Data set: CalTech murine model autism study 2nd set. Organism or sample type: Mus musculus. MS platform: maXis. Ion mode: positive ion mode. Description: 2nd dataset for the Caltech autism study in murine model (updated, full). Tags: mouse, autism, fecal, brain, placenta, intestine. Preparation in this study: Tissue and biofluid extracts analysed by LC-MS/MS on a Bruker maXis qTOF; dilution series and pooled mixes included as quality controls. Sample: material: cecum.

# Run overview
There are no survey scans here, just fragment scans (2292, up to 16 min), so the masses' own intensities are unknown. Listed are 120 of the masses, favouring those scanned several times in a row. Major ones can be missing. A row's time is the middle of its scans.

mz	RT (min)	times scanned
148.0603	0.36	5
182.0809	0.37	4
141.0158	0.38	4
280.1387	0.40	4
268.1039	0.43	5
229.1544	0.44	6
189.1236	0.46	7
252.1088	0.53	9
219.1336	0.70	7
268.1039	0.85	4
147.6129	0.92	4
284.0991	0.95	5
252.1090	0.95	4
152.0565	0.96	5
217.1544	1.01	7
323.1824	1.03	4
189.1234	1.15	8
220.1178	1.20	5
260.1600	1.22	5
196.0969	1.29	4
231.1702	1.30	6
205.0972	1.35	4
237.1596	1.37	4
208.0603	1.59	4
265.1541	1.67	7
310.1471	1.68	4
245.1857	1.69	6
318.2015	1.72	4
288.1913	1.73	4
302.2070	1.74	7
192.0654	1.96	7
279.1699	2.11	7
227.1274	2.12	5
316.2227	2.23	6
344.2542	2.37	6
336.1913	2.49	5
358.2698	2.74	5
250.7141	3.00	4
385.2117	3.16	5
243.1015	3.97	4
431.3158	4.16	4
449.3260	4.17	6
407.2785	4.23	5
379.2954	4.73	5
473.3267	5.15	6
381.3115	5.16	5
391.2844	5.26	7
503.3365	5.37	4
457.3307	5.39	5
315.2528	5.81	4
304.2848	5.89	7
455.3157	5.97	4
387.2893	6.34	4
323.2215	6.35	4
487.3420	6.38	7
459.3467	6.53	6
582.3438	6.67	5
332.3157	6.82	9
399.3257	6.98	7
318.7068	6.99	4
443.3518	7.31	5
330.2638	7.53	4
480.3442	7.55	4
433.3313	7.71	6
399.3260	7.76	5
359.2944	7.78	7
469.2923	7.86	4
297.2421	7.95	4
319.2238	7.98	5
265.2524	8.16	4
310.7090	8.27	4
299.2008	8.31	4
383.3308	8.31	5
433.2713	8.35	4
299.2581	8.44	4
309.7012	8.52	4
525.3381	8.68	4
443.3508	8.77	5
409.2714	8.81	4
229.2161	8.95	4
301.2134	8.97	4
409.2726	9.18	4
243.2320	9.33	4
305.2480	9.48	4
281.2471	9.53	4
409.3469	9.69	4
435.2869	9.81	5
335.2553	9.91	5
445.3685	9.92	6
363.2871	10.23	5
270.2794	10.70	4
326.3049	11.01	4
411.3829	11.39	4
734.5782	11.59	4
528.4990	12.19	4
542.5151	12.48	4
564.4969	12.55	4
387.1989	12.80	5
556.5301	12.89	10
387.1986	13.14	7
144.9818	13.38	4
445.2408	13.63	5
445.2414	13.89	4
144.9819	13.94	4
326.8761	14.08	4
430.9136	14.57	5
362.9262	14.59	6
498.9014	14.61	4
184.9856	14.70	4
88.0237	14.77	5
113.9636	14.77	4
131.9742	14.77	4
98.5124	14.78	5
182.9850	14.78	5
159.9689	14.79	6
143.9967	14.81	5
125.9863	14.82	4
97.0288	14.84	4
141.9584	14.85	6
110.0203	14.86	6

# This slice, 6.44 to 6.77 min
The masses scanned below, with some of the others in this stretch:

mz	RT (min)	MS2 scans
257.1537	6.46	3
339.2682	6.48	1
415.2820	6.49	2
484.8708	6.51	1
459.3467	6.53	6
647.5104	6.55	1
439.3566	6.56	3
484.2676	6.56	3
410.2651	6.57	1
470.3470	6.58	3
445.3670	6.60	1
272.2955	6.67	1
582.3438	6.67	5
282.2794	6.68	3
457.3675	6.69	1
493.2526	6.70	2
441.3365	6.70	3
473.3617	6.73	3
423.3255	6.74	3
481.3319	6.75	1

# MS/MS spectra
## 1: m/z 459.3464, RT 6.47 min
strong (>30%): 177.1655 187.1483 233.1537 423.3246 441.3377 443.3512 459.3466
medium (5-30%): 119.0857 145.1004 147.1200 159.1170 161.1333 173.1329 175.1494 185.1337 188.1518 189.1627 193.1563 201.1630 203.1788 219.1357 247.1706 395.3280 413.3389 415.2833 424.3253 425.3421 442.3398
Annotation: Ion formula C29H47O4+; adduct and structure open.
Peaks:
459.3466 = C29H47O4+ (precursor)
441.3377 = C29H45O3+
423.3246 = C29H43O2+
415.2833 = C26H39O4+
413.3389 = C28H45O2+
395.3280 = C28H43O+
247.1706 = C16H23O2+
233.1537 = C15H21O2+
203.1788 = C15H23+
201.1630 = C15H21+
189.1627 = C14H21+
187.1483 = C14H19+
185.1337 = C14H17+
175.1494 = C13H19+
173.1329 = C13H17+
161.1333 = C12H17+
159.1170 = C12H15+
145.1004 = C11H13+
119.0857 = C9H11+

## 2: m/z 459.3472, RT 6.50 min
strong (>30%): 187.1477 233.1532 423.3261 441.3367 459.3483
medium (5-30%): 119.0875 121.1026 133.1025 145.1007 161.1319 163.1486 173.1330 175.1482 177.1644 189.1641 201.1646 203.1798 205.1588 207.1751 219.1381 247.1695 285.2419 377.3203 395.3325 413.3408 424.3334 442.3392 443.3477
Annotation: Ion formula C29H47O4+; adduct and structure open. Likely class: Prenol lipids.
Peaks:
459.3483 = C29H47O4+ (precursor)
441.3367 = C29H45O3+
424.3334 = C29H44O2+•
423.3261 = C29H43O2+
413.3408 = C28H45O2+
395.3325 = C28H43O+
377.3203 = C28H41+
285.2419 = C17H33O3+
247.1695 = C16H23O2+
233.1532 = C15H21O2+
219.1381 = C14H19O2+
207.1751 = C14H23O+
205.1588 = C14H21O+
203.1798 = C15H23+
201.1646 = C15H21+
189.1641 = C14H21+
187.1477 = C14H19+
177.1644 = C13H21+
175.1482 = C13H19+
173.1330 = C13H17+
163.1486 = C12H19+
161.1319 = C12H17+
145.1007 = C11H13+
133.1025 = C10H13+

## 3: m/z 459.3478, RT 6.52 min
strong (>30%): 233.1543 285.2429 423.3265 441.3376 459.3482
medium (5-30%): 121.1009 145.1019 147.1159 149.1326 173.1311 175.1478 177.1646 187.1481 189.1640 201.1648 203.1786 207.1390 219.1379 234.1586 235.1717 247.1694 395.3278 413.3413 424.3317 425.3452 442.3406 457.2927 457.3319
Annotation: Ion formula C29H47O4+; adduct and structure open. Likely class: Prenol lipids.
Peaks:
459.3482 = C29H47O4+ (precursor)
441.3376 = C29H45O3+
423.3265 = C29H43O2+
413.3413 = C28H45O2+
285.2429 = C17H33O3+
247.1694 = C16H23O2+
233.1543 = C15H21O2+
219.1379 = C14H19O2+
207.1390 = C13H19O2+
203.1786 = C15H23+
201.1648 = C15H21+
189.1640 = C14H21+
187.1481 = C14H19+
177.1646 = C13H21+
175.1478 = C13H19+
149.1326 = C11H17+
147.1159 = C11H15+
145.1019 = C11H13+
121.1009 = C9H13+

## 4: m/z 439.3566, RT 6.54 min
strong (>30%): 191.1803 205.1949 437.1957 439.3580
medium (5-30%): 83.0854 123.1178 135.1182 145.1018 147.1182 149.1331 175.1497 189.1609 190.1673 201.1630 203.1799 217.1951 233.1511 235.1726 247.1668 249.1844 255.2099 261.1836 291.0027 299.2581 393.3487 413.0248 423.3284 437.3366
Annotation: Ion formula C30H47O2+; adduct and structure open. Likely class: Prenol lipids.
Peaks:
439.3580 = C30H47O2+ (precursor)
423.3284 = C29H43O2+
393.3487 = C29H45+
261.1836 = C17H25O2+
255.2099 = C19H27+
249.1844 = C16H25O2+
217.1951 = C16H25+
205.1949 = C15H25+
203.1799 = C15H23+
201.1630 = C15H21+
191.1803 = C14H23+
149.1331 = C11H17+
147.1182 = C11H15+
145.1018 = C11H13+
123.1178 = C9H15+
83.0854 = C6H11+

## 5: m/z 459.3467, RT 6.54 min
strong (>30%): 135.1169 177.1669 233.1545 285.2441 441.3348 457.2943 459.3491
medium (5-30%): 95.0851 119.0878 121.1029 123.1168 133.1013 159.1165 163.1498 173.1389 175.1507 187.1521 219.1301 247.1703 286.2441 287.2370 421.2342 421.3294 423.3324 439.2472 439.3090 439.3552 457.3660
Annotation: Ion formula C29H47O4+; adduct and structure open. A better scan would help confirm this.

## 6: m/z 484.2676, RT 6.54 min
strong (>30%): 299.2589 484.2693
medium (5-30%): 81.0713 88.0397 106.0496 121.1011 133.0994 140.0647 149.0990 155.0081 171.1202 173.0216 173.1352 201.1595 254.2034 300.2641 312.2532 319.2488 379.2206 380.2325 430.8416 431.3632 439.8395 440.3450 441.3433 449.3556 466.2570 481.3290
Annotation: Likely the lipid LPS 15:0 (C21H42NO9P, [M+H]+).
Peaks:
484.2693 = C21H43NO9P+ (precursor)
466.2570 = C21H41NO8P+
319.2488 = C17H35O5+
312.2532 = C18H34NO3+
299.2589 = C18H35O3+
173.0216 = C3H10O6P+
121.1011 = C9H13+
106.0496 = C3H8NO3+
88.0397 = C3H6NO2+

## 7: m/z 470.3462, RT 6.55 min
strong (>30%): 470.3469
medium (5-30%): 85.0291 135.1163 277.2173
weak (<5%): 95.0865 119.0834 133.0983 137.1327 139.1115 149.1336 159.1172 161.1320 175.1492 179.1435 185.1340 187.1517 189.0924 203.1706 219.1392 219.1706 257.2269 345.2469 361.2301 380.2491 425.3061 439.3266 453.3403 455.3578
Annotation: Tentative composition C26H48NO6+. A better scan would help confirm this.
Peaks:
470.3469 = C26H48NO6+ (precursor)
439.3266 = C25H45NO5+•
277.2173 = C18H29O2+
257.2269 = C19H29+
219.1392 = C14H19O2+
189.0924 = C12H13O2+
185.1340 = C14H17+
179.1435 = C12H19O+
175.1492 = C13H19+
161.1320 = C12H17+
159.1172 = C12H15+
149.1336 = C11H17+
139.1115 = C9H15O+
137.1327 = C10H17+
135.1163 = C10H15+
95.0865 = C7H11+
85.0291 = C4H5O2+

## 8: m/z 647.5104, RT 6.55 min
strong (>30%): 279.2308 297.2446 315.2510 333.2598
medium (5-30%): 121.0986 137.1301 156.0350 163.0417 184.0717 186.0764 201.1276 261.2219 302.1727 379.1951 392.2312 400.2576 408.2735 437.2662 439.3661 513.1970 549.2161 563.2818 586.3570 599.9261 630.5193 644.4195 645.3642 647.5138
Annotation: Tentative composition C36H71O9+.

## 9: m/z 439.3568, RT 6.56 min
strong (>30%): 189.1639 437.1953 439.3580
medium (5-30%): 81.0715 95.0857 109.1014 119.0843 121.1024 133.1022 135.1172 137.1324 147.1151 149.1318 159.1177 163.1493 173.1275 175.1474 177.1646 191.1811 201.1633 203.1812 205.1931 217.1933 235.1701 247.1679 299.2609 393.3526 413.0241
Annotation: Ion C30H47O2+, likely [M+H]+ of C30H46O2; structure open.

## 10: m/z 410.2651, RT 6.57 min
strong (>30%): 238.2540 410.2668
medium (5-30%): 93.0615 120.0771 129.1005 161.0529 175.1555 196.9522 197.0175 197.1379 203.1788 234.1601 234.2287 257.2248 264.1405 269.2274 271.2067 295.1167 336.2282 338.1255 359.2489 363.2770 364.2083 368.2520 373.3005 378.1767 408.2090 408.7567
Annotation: Tentative composition C19H41NO6P+. A better scan would help confirm this.

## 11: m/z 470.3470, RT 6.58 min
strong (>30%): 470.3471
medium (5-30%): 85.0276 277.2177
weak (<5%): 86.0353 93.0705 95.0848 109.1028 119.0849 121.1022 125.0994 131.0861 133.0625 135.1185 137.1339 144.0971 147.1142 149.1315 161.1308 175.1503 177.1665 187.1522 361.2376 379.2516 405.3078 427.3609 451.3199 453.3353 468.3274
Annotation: Tentative composition C26H48NO6+.

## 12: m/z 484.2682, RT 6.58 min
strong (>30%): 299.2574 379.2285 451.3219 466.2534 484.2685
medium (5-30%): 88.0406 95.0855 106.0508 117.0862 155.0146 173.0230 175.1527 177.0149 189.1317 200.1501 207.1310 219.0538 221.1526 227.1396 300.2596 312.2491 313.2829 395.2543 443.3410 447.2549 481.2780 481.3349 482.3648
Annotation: Likely the lipid LPS 15:0 (C21H42NO9P, [M+H]+).
Peaks:
484.2685 = C21H43NO9P+ (precursor)
466.2534 = C21H41NO8P+
395.2543 = C19H40O6P+
299.2574 = C18H35O3+
227.1396 = C9H24O4P+
221.1526 = C14H21O2+
177.0149 = C2H10O7P+
106.0508 = C3H8NO3+
95.0855 = C7H11+

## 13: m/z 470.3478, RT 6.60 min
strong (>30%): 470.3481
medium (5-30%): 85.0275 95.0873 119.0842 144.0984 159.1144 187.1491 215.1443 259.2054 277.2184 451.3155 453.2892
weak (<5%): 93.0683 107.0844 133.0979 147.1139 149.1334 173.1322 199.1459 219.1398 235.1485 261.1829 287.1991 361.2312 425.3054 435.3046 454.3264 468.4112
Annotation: Tentative composition C26H48NO6+.

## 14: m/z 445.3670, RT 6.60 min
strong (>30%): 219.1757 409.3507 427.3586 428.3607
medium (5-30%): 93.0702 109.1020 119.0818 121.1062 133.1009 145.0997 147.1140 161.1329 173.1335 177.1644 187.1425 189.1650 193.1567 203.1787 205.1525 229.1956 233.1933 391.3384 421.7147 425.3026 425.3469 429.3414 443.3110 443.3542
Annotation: Ion C29H49O3+, likely [M+H]+ of C29H48O3; structure open.
Peaks:
427.3586 = C29H47O2+
391.3384 = C29H43+
229.1956 = C17H25+
219.1757 = C15H23O+
203.1787 = C15H23+
189.1650 = C14H21+
177.1644 = C13H21+
173.1335 = C13H17+
161.1329 = C12H17+
133.1009 = C10H13+
109.1020 = C8H13+
93.0702 = C7H9+

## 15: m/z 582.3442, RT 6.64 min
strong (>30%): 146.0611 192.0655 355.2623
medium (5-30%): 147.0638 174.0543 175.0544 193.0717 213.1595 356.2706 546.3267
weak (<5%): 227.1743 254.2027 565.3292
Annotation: Formula: undetermined. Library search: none. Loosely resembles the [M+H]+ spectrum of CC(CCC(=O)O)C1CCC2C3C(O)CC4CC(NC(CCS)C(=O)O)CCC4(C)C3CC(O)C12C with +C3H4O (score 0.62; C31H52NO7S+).

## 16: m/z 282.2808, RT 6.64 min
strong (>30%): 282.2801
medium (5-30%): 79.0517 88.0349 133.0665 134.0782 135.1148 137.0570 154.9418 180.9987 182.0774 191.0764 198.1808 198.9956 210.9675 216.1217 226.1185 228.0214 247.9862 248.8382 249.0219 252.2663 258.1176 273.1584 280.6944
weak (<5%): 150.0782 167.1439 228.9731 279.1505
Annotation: Ion formula C18H36NO+; adduct and structure open. A better scan would help confirm this.

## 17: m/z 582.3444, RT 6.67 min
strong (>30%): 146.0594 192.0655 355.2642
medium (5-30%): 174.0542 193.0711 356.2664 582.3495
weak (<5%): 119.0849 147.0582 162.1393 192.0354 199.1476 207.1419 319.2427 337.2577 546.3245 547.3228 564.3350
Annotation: Formula: undetermined. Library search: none. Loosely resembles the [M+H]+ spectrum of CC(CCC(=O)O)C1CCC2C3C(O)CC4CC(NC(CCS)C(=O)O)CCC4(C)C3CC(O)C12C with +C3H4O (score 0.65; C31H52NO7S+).

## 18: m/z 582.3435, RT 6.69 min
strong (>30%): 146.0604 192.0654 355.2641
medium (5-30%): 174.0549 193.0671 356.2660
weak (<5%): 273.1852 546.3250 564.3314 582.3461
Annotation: Formula candidates: C29H53NNaO7S+ 0.12. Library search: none. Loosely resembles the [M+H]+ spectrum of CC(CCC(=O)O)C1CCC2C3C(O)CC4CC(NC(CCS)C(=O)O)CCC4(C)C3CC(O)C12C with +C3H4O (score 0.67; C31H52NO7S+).

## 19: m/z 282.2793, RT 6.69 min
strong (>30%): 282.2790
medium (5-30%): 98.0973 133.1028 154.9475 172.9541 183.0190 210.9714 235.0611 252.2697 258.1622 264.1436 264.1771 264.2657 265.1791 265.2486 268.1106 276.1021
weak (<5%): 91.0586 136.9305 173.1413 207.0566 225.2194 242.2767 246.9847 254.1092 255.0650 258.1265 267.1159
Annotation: Ion formula C18H36NO+; adduct and structure open.

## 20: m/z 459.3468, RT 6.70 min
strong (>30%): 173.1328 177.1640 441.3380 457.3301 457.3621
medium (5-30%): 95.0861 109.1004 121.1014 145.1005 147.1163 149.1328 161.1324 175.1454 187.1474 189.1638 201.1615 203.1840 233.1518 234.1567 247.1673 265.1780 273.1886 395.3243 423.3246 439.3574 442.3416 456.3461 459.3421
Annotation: Ion C29H47O4+, likely [M+H]+ of C29H46O4; structure open.
Peaks:
459.3421 = C29H47O4+ (precursor)
441.3380 = C29H45O3+
423.3246 = C29H43O2+
265.1780 = C16H25O3+
189.1638 = C14H21+
187.1474 = C14H19+
177.1640 = C13H21+
173.1328 = C13H17+
161.1324 = C12H17+
149.1328 = C11H17+
147.1163 = C11H15+
145.1005 = C11H13+
121.1014 = C9H13+
109.1004 = C8H13+
95.0861 = C7H11+

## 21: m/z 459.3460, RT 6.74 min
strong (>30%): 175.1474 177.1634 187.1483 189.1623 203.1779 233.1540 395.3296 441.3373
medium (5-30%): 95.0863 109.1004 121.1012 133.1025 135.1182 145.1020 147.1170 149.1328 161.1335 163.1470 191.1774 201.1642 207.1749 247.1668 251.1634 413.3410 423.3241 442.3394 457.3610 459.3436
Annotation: Ion C29H47O4+, likely [M+H]+ of C29H46O4; structure open. Likely class: Prenol lipids.
Peaks:
459.3436 = C29H47O4+ (precursor)
441.3373 = C29H45O3+
423.3241 = C29H43O2+
413.3410 = C28H45O2+
395.3296 = C28H43O+
251.1634 = C15H23O3+
233.1540 = C15H21O2+
207.1749 = C14H23O+
201.1642 = C15H21+
187.1483 = C14H19+
177.1634 = C13H21+
175.1474 = C13H19+
163.1470 = C12H19+
161.1335 = C12H17+
149.1328 = C11H17+
147.1170 = C11H15+
145.1020 = C11H13+
133.1025 = C10H13+
121.1012 = C9H13+
109.1004 = C8H13+
95.0863 = C7H11+

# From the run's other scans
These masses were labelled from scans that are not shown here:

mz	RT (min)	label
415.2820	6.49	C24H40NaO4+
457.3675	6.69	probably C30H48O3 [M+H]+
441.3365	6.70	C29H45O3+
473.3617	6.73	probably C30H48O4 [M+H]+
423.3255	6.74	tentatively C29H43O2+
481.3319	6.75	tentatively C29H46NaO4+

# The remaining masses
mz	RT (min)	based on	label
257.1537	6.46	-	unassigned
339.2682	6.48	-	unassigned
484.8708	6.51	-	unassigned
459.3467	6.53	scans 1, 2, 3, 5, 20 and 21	probably C29H46O4 [M+H]+
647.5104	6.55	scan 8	tentatively C36H71O9+
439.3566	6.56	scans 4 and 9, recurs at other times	probably C30H46O2 [M+H]+ (perhaps background, or a peak's tail)
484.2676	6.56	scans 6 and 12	likely LPS 15:0, C21H42NO9P [M+H]+
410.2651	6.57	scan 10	tentatively C19H41NO6P+
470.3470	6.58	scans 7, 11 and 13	tentatively C26H48NO6+
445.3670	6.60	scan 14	probably C29H48O3 [M+H]+
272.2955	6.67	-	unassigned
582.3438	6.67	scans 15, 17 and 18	unassigned
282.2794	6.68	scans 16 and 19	probably C18H36NO+
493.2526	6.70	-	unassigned